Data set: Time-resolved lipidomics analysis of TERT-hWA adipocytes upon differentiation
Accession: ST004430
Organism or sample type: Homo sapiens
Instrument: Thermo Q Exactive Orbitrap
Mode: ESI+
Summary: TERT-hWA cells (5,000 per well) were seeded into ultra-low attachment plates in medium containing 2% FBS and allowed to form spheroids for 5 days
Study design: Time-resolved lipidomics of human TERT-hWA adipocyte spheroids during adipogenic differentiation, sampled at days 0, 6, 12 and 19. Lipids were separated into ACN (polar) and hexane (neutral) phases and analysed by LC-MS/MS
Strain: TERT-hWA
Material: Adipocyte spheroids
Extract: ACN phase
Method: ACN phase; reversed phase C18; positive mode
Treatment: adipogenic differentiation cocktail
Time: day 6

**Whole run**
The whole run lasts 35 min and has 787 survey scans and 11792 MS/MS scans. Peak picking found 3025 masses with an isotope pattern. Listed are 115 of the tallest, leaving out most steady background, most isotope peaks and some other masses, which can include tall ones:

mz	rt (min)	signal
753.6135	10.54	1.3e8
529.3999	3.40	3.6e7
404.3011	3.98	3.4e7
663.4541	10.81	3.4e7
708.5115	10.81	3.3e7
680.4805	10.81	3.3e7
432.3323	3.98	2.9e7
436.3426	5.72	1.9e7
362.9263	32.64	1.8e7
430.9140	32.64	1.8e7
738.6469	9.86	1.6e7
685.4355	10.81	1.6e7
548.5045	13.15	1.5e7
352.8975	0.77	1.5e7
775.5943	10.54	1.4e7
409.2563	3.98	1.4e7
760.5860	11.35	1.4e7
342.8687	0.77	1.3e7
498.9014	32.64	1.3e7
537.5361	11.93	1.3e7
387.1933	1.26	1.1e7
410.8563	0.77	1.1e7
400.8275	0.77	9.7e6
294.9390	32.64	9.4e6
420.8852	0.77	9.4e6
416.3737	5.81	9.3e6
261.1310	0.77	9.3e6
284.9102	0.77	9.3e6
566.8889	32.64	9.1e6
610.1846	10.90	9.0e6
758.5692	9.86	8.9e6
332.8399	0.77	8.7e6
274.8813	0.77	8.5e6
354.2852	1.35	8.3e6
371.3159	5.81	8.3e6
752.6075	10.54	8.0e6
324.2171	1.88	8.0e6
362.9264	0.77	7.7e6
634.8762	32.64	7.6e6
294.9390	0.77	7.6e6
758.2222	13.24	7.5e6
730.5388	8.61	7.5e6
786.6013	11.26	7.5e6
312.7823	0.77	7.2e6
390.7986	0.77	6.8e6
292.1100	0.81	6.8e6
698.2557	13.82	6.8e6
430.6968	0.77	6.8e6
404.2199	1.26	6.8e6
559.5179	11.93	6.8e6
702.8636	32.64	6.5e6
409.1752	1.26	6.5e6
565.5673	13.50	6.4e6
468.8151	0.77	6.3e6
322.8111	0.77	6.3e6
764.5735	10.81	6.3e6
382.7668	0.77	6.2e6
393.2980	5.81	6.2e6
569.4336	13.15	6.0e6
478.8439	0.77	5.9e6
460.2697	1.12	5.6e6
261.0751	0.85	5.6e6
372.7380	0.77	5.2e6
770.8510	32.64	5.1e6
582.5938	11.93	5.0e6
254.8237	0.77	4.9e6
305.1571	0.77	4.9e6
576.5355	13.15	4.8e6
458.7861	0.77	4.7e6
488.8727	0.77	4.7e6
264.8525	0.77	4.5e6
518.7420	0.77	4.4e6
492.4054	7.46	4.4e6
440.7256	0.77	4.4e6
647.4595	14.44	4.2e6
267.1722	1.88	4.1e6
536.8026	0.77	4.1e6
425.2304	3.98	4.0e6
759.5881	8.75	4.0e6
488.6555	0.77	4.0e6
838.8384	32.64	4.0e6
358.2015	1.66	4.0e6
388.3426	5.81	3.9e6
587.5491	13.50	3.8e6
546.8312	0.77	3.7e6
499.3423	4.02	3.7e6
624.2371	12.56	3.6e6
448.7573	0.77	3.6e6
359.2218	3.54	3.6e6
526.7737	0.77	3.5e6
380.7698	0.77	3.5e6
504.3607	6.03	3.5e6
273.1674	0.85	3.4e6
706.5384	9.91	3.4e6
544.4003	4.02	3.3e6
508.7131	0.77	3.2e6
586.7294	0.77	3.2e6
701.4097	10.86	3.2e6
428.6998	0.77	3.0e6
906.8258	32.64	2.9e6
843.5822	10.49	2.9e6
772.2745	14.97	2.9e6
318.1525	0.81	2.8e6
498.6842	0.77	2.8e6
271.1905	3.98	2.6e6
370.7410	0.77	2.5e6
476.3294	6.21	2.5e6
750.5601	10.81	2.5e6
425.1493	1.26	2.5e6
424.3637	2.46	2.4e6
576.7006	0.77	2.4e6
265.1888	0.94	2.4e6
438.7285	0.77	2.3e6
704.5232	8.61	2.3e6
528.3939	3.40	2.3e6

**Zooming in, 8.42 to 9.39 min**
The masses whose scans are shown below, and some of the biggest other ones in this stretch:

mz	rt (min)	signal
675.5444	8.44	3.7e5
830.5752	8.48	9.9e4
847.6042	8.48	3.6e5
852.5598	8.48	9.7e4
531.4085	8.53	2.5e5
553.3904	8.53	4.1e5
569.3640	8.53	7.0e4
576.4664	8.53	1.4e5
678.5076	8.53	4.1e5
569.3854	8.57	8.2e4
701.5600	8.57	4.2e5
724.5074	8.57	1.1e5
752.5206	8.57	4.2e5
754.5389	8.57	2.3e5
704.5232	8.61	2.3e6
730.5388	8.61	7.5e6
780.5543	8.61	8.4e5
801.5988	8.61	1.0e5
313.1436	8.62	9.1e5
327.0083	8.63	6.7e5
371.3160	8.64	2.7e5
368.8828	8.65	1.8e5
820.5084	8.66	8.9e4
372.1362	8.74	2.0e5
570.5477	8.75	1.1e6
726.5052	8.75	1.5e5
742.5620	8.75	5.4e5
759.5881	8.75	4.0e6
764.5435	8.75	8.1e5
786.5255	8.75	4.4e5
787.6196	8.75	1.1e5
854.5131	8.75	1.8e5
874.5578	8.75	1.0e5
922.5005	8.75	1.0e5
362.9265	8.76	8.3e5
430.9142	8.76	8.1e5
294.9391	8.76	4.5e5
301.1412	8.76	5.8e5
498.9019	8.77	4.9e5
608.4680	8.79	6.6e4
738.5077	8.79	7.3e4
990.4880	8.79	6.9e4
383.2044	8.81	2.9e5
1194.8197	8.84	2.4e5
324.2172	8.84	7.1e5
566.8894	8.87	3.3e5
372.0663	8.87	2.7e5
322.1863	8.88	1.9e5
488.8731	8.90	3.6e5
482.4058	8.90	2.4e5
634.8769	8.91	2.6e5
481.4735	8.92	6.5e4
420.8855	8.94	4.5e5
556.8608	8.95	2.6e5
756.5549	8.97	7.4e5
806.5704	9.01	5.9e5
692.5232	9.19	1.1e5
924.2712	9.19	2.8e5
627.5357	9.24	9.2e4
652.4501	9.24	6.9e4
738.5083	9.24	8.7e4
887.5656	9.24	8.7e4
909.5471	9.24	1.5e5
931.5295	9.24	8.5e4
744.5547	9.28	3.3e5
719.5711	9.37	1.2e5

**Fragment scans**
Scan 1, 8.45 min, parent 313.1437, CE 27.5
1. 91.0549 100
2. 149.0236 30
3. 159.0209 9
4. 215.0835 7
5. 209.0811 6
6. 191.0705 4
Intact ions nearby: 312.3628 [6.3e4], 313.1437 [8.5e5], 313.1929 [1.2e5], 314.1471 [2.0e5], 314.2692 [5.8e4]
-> [M+H]+ of C19H20O4; probably Benzyl butyl phthalate, CCCCOC(=O)c1ccccc1C(=O)OCc1ccccc1 or a near isomer. Likely class: Benzene and substituted derivatives.
Peak assignments:
- m/z 209.0811 C11H13O4+
- m/z 191.0705 C11H11O3+
- m/z 149.0236 C8H5O3+
- m/z 91.0549 C7H7+

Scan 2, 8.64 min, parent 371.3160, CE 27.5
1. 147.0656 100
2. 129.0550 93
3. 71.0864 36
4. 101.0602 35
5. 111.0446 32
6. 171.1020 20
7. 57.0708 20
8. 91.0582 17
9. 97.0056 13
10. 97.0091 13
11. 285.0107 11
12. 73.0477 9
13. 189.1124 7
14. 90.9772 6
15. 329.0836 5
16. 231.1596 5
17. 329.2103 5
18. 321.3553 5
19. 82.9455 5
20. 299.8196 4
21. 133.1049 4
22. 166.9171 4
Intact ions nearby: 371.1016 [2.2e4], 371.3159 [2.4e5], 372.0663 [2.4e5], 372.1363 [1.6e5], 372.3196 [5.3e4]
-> Tentatively Di(2-ethylhexyl) adipate, CCCCC(CC)COC(=O)CCCCC(=O)OCC(CC)CCCC (C22H42O4, [M+H]+). Likely class: Fatty Acyls.
Peak assignments:
- m/z 231.1596 C12H23O4+
- m/z 189.1124 C9H17O4+
- m/z 171.1020 C9H15O3+
- m/z 147.0656 C6H11O4+
- m/z 129.0550 C6H9O3+
- m/z 111.0446 C6H7O2+
- m/z 101.0602 C5H9O2+
- m/z 71.0864 C5H11+
- m/z 57.0708 C4H9+
Structure candidates for C22H42O4 [M+H]+, most likely first:
- 0.66 Di(2-ethylhexyl) adipate, CCCCC(CC)COC(=O)CCCCC(=O)OCC(CC)CCCC
- 0.08 Dioctyl adipate, CCCCCCCCOC(=O)CCCCC(=O)OCCCCCCCC
- 0.26 none of these

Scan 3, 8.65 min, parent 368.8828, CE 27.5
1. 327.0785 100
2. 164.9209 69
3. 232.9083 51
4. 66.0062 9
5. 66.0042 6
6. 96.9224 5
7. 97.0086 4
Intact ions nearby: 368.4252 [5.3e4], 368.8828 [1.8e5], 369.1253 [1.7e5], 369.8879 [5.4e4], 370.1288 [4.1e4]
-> Likely inorganic or metal-containing ion. The spectrum may be mixed.

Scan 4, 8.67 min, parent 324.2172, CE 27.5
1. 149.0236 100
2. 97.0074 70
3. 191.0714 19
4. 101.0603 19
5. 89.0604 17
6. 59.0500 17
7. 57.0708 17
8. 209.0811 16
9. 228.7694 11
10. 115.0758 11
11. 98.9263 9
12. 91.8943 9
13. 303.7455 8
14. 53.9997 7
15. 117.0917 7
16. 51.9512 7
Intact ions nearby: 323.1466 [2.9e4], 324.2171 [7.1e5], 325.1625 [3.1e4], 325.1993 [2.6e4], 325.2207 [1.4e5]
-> Likely formula C18H26O4 ([M+NH4]+, ion C18H30NO4+). Likely class: Benzene and substituted derivatives.
Peak assignments:
- m/z 209.0811 C11H13O4+
- m/z 149.0236 C8H5O3+
- m/z 117.0917 C6H13O2+
- m/z 115.0758 C6H11O2+
- m/z 101.0603 C5H9O2+
- m/z 59.0500 C3H7O+
- m/z 57.0708 C4H9+
Structure candidates for C18H26O4 [M+NH4]+, most likely first:
- 0.16 2-O-heptyl 1-O-propyl benzene-1,2-dicarboxylate, CCCCCCCOC(=O)c1ccccc1C(=O)OCCC
- 0.06 CCCOC(=O)c1ccccc1C(=O)OC(C(C)C)C(C)C
- 0.05 4-O-heptyl 1-O-propyl benzene-1,4-dicarboxylate, CCCCCCCOC(=O)c1ccc(C(=O)OCCC)cc1
- 0.03 3-O-heptyl 1-O-propyl benzene-1,3-dicarboxylate, CCCCCCCOC(=O)c1cccc(C(=O)OCCC)c1
- 0.70 none of these

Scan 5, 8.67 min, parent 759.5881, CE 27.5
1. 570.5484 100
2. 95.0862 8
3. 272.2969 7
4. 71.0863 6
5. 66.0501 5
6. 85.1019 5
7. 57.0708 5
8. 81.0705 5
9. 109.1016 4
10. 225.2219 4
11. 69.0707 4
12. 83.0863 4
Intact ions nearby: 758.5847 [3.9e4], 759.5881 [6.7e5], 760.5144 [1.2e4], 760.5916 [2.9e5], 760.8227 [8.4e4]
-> Low-mass fragments fit 95.0862 C7H11+. Formula candidates: C45H79N2O7+ 0.12. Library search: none.

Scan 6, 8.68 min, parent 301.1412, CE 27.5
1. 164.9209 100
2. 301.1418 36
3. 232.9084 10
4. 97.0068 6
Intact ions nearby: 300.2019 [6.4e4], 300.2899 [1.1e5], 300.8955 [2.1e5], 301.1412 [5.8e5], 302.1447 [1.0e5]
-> Composition C16H22NaO4+; not identified further. Another ion of the same compound would help confirm this. Much of the strong signal is not assigned to this ion.

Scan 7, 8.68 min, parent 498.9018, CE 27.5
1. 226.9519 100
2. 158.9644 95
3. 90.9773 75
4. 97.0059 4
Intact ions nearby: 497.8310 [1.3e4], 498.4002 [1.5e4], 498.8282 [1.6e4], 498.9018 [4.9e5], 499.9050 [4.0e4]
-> Likely salt cluster ion.

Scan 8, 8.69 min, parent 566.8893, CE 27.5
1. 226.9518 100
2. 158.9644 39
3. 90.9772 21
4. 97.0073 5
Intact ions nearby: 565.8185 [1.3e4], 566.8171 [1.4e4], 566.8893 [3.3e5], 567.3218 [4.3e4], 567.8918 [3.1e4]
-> Likely salt cluster ion.

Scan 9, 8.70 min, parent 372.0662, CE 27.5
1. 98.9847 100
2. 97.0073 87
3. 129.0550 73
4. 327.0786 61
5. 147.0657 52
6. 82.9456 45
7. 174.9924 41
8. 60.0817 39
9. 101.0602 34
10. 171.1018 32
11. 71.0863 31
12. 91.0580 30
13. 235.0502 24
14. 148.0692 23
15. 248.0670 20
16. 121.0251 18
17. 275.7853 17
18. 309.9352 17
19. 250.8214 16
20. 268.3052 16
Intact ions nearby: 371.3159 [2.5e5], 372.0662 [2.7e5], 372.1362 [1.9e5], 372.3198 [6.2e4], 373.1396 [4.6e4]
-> Low-mass fragments fit 171.1018 C9H15O3+, 147.0657 C6H11O4+, 129.0550 C6H9O3+, 101.0602 C5H9O2+. No formula scored well. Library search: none. The spectrum may be mixed.

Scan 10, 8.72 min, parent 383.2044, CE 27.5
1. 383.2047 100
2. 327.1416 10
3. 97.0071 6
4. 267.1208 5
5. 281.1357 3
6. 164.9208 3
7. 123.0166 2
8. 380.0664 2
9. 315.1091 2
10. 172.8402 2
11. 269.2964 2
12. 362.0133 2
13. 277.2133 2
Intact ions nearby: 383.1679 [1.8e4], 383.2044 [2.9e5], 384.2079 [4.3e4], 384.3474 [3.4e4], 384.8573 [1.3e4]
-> Composition C18H32NaO7+; not identified further. A better scan would help confirm this.

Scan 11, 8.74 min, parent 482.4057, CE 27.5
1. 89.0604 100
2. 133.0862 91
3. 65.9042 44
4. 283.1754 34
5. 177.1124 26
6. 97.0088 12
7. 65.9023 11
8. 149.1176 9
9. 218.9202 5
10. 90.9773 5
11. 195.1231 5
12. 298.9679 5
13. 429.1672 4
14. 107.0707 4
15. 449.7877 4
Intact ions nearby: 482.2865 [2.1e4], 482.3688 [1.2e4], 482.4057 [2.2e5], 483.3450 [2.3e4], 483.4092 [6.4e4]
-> Likely formula C25H52O7 ([M+NH4]+, ion C25H56NO7+). Likely class: Organooxygen compounds.
Peak assignments:
- m/z 283.1754 C12H27O7+
- m/z 195.1231 C8H19O5+
- m/z 149.1176 C7H17O3+
- m/z 107.0707 C4H11O3+
Structure candidates for C25H52O7 [M+NH4]+, most likely first:
- 0.27 CCCCCCCCCCCCCOCCOCCOCCOCCOCCOCCO
- 0.08 CCCCCCCCCCCC(C)OCCOCCOCCOCCOCCOCCO (in silico)
- 0.65 none of these

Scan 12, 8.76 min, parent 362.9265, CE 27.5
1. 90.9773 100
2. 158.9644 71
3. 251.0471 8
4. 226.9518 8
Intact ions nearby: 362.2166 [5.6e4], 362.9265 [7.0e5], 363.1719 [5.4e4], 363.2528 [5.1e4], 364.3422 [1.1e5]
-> Likely salt cluster ion.

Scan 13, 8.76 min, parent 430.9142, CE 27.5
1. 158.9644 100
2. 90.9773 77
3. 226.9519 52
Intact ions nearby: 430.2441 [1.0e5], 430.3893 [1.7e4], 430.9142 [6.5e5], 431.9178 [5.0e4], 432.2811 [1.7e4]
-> Likely salt cluster ion.

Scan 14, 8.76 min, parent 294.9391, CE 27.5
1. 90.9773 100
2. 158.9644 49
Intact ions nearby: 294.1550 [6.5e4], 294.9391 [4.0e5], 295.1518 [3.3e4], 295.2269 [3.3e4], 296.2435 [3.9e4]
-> Likely salt cluster ion.

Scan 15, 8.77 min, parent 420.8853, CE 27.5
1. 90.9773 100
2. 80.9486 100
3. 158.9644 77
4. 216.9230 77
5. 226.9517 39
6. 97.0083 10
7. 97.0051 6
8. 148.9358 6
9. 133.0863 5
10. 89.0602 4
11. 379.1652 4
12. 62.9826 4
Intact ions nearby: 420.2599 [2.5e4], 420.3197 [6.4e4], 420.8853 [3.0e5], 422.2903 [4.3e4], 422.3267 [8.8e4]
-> Likely inorganic or metal-containing ion.

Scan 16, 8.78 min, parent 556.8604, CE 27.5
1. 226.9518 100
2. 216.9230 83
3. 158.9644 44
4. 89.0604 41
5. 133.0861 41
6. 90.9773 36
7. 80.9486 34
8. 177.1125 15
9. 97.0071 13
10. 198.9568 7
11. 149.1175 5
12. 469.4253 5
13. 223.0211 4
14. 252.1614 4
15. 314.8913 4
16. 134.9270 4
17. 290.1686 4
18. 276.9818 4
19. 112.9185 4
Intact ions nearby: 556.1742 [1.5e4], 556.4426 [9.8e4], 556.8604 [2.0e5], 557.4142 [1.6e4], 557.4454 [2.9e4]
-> Likely inorganic or metal-containing ion.

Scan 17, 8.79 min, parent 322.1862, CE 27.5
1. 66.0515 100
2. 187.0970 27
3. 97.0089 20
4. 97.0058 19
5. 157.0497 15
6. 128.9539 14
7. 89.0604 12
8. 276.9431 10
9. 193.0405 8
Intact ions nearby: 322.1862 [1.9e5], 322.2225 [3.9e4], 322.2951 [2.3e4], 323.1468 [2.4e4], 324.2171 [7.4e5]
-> Low-mass fragments fit 89.0604 C4H9O2+. No formula scored well. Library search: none.

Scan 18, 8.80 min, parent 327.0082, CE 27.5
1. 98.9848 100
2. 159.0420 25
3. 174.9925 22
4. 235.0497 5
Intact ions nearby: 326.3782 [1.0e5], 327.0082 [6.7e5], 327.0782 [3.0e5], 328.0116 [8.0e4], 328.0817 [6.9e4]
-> Best ion formula, uncertain: C9H19Cl3O4P+.

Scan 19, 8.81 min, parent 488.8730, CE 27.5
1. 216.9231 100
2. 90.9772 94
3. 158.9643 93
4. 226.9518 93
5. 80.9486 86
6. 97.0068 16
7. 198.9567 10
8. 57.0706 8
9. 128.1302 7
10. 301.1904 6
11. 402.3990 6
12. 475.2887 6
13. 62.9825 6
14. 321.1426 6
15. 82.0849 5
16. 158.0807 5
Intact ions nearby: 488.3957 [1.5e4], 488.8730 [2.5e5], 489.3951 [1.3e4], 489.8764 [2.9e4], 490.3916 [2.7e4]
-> Likely inorganic or metal-containing ion.

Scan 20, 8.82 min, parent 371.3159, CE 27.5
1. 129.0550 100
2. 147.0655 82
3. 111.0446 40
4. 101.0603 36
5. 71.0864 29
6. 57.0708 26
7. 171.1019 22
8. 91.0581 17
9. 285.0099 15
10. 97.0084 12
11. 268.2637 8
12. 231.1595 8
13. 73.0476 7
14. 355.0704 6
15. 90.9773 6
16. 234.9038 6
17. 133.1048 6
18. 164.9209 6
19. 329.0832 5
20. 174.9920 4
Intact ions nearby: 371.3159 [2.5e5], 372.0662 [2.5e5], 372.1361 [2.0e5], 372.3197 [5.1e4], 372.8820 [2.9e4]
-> Likely Di(2-ethylhexyl) adipate, CCCCC(CC)COC(=O)CCCCC(=O)OCC(CC)CCCC (C22H42O4, [M+H]+). Likely class: Fatty Acyls.
Peak assignments:
- m/z 231.1595 C12H23O4+
- m/z 171.1019 C9H15O3+
- m/z 147.0655 C6H11O4+
- m/z 129.0550 C6H9O3+
- m/z 111.0446 C6H7O2+
- m/z 101.0603 C5H9O2+
- m/z 71.0864 C5H11+
- m/z 57.0708 C4H9+
Structure candidates for C22H42O4 [M+H]+, most likely first:
- 0.85 Di(2-ethylhexyl) adipate, CCCCC(CC)COC(=O)CCCCC(=O)OCC(CC)CCCC
- 0.15 none of these

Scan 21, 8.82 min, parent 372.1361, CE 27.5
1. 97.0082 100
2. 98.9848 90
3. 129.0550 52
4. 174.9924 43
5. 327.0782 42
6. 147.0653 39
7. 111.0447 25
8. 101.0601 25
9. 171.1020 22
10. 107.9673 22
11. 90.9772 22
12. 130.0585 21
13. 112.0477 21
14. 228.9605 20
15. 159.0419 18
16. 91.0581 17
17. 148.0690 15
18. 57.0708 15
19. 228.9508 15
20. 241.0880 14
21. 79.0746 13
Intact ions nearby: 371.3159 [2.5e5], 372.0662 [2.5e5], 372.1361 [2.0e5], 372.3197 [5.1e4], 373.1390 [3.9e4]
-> Precursor loses C2H7N to 327.0782. Low-mass fragments fit 171.1020 C9H15O3+, 147.0653 C6H11O4+, 129.0550 C6H9O3+, 111.0447 C6H7O2+, 101.0601 C5H9O2+. No formula scored well. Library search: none. The spectrum may be mixed.

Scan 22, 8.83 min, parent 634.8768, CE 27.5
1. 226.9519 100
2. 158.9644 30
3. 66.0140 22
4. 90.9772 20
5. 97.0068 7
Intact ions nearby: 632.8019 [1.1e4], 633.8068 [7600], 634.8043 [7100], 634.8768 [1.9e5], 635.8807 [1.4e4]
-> Likely salt cluster ion.

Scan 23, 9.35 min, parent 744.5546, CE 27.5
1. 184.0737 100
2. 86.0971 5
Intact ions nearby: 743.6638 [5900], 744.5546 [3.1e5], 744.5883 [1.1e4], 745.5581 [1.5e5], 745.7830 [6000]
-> Likely formula C41H78NO8P ([M+H]+, ion C41H79NO8P+). Likely class: Glycerophospholipids.
Peak assignments:
- m/z 184.0737 C5H15NO4P+
- m/z 86.0971 C5H12N+

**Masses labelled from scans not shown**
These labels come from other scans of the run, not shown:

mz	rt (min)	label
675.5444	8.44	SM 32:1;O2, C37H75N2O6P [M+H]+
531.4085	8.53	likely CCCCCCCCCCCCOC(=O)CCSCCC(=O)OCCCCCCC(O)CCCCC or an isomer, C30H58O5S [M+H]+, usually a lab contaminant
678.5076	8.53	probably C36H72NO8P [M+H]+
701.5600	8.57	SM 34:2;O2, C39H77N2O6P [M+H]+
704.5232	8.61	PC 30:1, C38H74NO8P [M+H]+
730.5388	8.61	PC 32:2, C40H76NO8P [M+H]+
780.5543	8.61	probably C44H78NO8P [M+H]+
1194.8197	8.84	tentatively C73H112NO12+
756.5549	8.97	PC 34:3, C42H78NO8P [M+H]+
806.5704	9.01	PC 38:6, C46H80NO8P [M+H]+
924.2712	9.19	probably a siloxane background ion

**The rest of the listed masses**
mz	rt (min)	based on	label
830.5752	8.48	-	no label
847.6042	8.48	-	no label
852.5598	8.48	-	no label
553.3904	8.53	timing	probably [M+Na]+ of the molecule that gives 531.4085 (likely CCCCCCCCCCCCOC(=O)CCSCCC(=O)OCCCCCCC(O)CCCCC or an isomer), usually a lab contaminant
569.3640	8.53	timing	probably [M+K]+ of the molecule that gives 531.4085 (likely CCCCCCCCCCCCOC(=O)CCSCCC(=O)OCCCCCCC(O)CCCCC or an isomer), usually a lab contaminant
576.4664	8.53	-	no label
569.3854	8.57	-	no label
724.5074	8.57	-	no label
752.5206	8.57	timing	probably [M+Na]+ of the molecule that gives 730.5388 (PC 32:2)
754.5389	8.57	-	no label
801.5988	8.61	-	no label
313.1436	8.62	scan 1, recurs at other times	likely Benzyl butyl phthalate or an isomer, C19H20O4 [M+H]+, usually a lab contaminant (perhaps background, or a peak's tail)
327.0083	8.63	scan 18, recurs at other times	tentatively C9H19Cl3O4P+ (perhaps background, or a peak's tail)
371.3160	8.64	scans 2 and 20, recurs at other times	likely Di(2-ethylhexyl) adipate, C22H42O4 [M+H]+, usually a lab contaminant (perhaps background, or a peak's tail)
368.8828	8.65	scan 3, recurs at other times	probably an inorganic or metal-containing ion (perhaps background, or a peak's tail)
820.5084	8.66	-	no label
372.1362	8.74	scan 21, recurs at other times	no label (perhaps background, or a peak's tail)
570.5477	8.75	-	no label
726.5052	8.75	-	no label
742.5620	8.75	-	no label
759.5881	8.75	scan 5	no label
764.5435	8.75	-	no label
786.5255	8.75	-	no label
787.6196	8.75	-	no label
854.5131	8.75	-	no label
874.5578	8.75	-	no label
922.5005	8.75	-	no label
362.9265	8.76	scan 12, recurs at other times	probably a salt cluster ion (perhaps background, or a peak's tail)
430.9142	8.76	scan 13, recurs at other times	probably a salt cluster ion (perhaps background, or a peak's tail)
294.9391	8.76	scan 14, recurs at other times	probably a salt cluster ion (perhaps background, or a peak's tail)
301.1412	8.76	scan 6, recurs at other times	probably C16H22NaO4+ (the spectrum may be mixed) (perhaps background, or a peak's tail)
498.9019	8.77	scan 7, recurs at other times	probably a salt cluster ion (perhaps background, or a peak's tail)
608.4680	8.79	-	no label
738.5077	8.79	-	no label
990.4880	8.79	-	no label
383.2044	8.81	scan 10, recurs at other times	probably C18H32NaO7+ (perhaps background, or a peak's tail)
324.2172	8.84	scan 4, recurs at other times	probably C18H26O4 [M+NH4]+ (perhaps background, or a peak's tail)
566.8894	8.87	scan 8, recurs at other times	probably a salt cluster ion (perhaps background, or a peak's tail)
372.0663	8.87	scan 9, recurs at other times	no label (perhaps background, or a peak's tail)
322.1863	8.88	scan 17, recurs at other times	no label (perhaps background, or a peak's tail)
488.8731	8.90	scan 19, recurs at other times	probably an inorganic or metal-containing ion (perhaps background, or a peak's tail)
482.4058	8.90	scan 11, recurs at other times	probably C25H52O7 [M+NH4]+ (perhaps background, or a peak's tail)
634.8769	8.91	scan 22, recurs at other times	probably a salt cluster ion (perhaps background, or a peak's tail)
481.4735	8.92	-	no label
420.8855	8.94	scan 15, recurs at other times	probably an inorganic or metal-containing ion (perhaps background, or a peak's tail)
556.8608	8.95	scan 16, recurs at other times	probably an inorganic or metal-containing ion (perhaps background, or a peak's tail)
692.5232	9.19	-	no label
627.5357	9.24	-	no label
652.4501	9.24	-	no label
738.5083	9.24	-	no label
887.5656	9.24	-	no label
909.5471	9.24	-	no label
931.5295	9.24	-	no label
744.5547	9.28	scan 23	probably C41H78NO8P [M+H]+
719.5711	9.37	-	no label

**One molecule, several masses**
- At 8.53 min, 3 masses probably come from one molecule, likely CCCCCCCCCCCCOC(=O)CCSCCC(=O)OCCCCCCC(O)CCCCC or an isomer (C30H58O5S), usually a lab contaminant: 531.4085 [M+H]+, 553.3904 [M+Na]+ and 569.3640 [M+K]+.
- At 8.61 min, 2 masses probably come from one molecule, PC 32:2 (C40H76NO8P): 730.5388 [M+H]+ and 752.5206 [M+Na]+.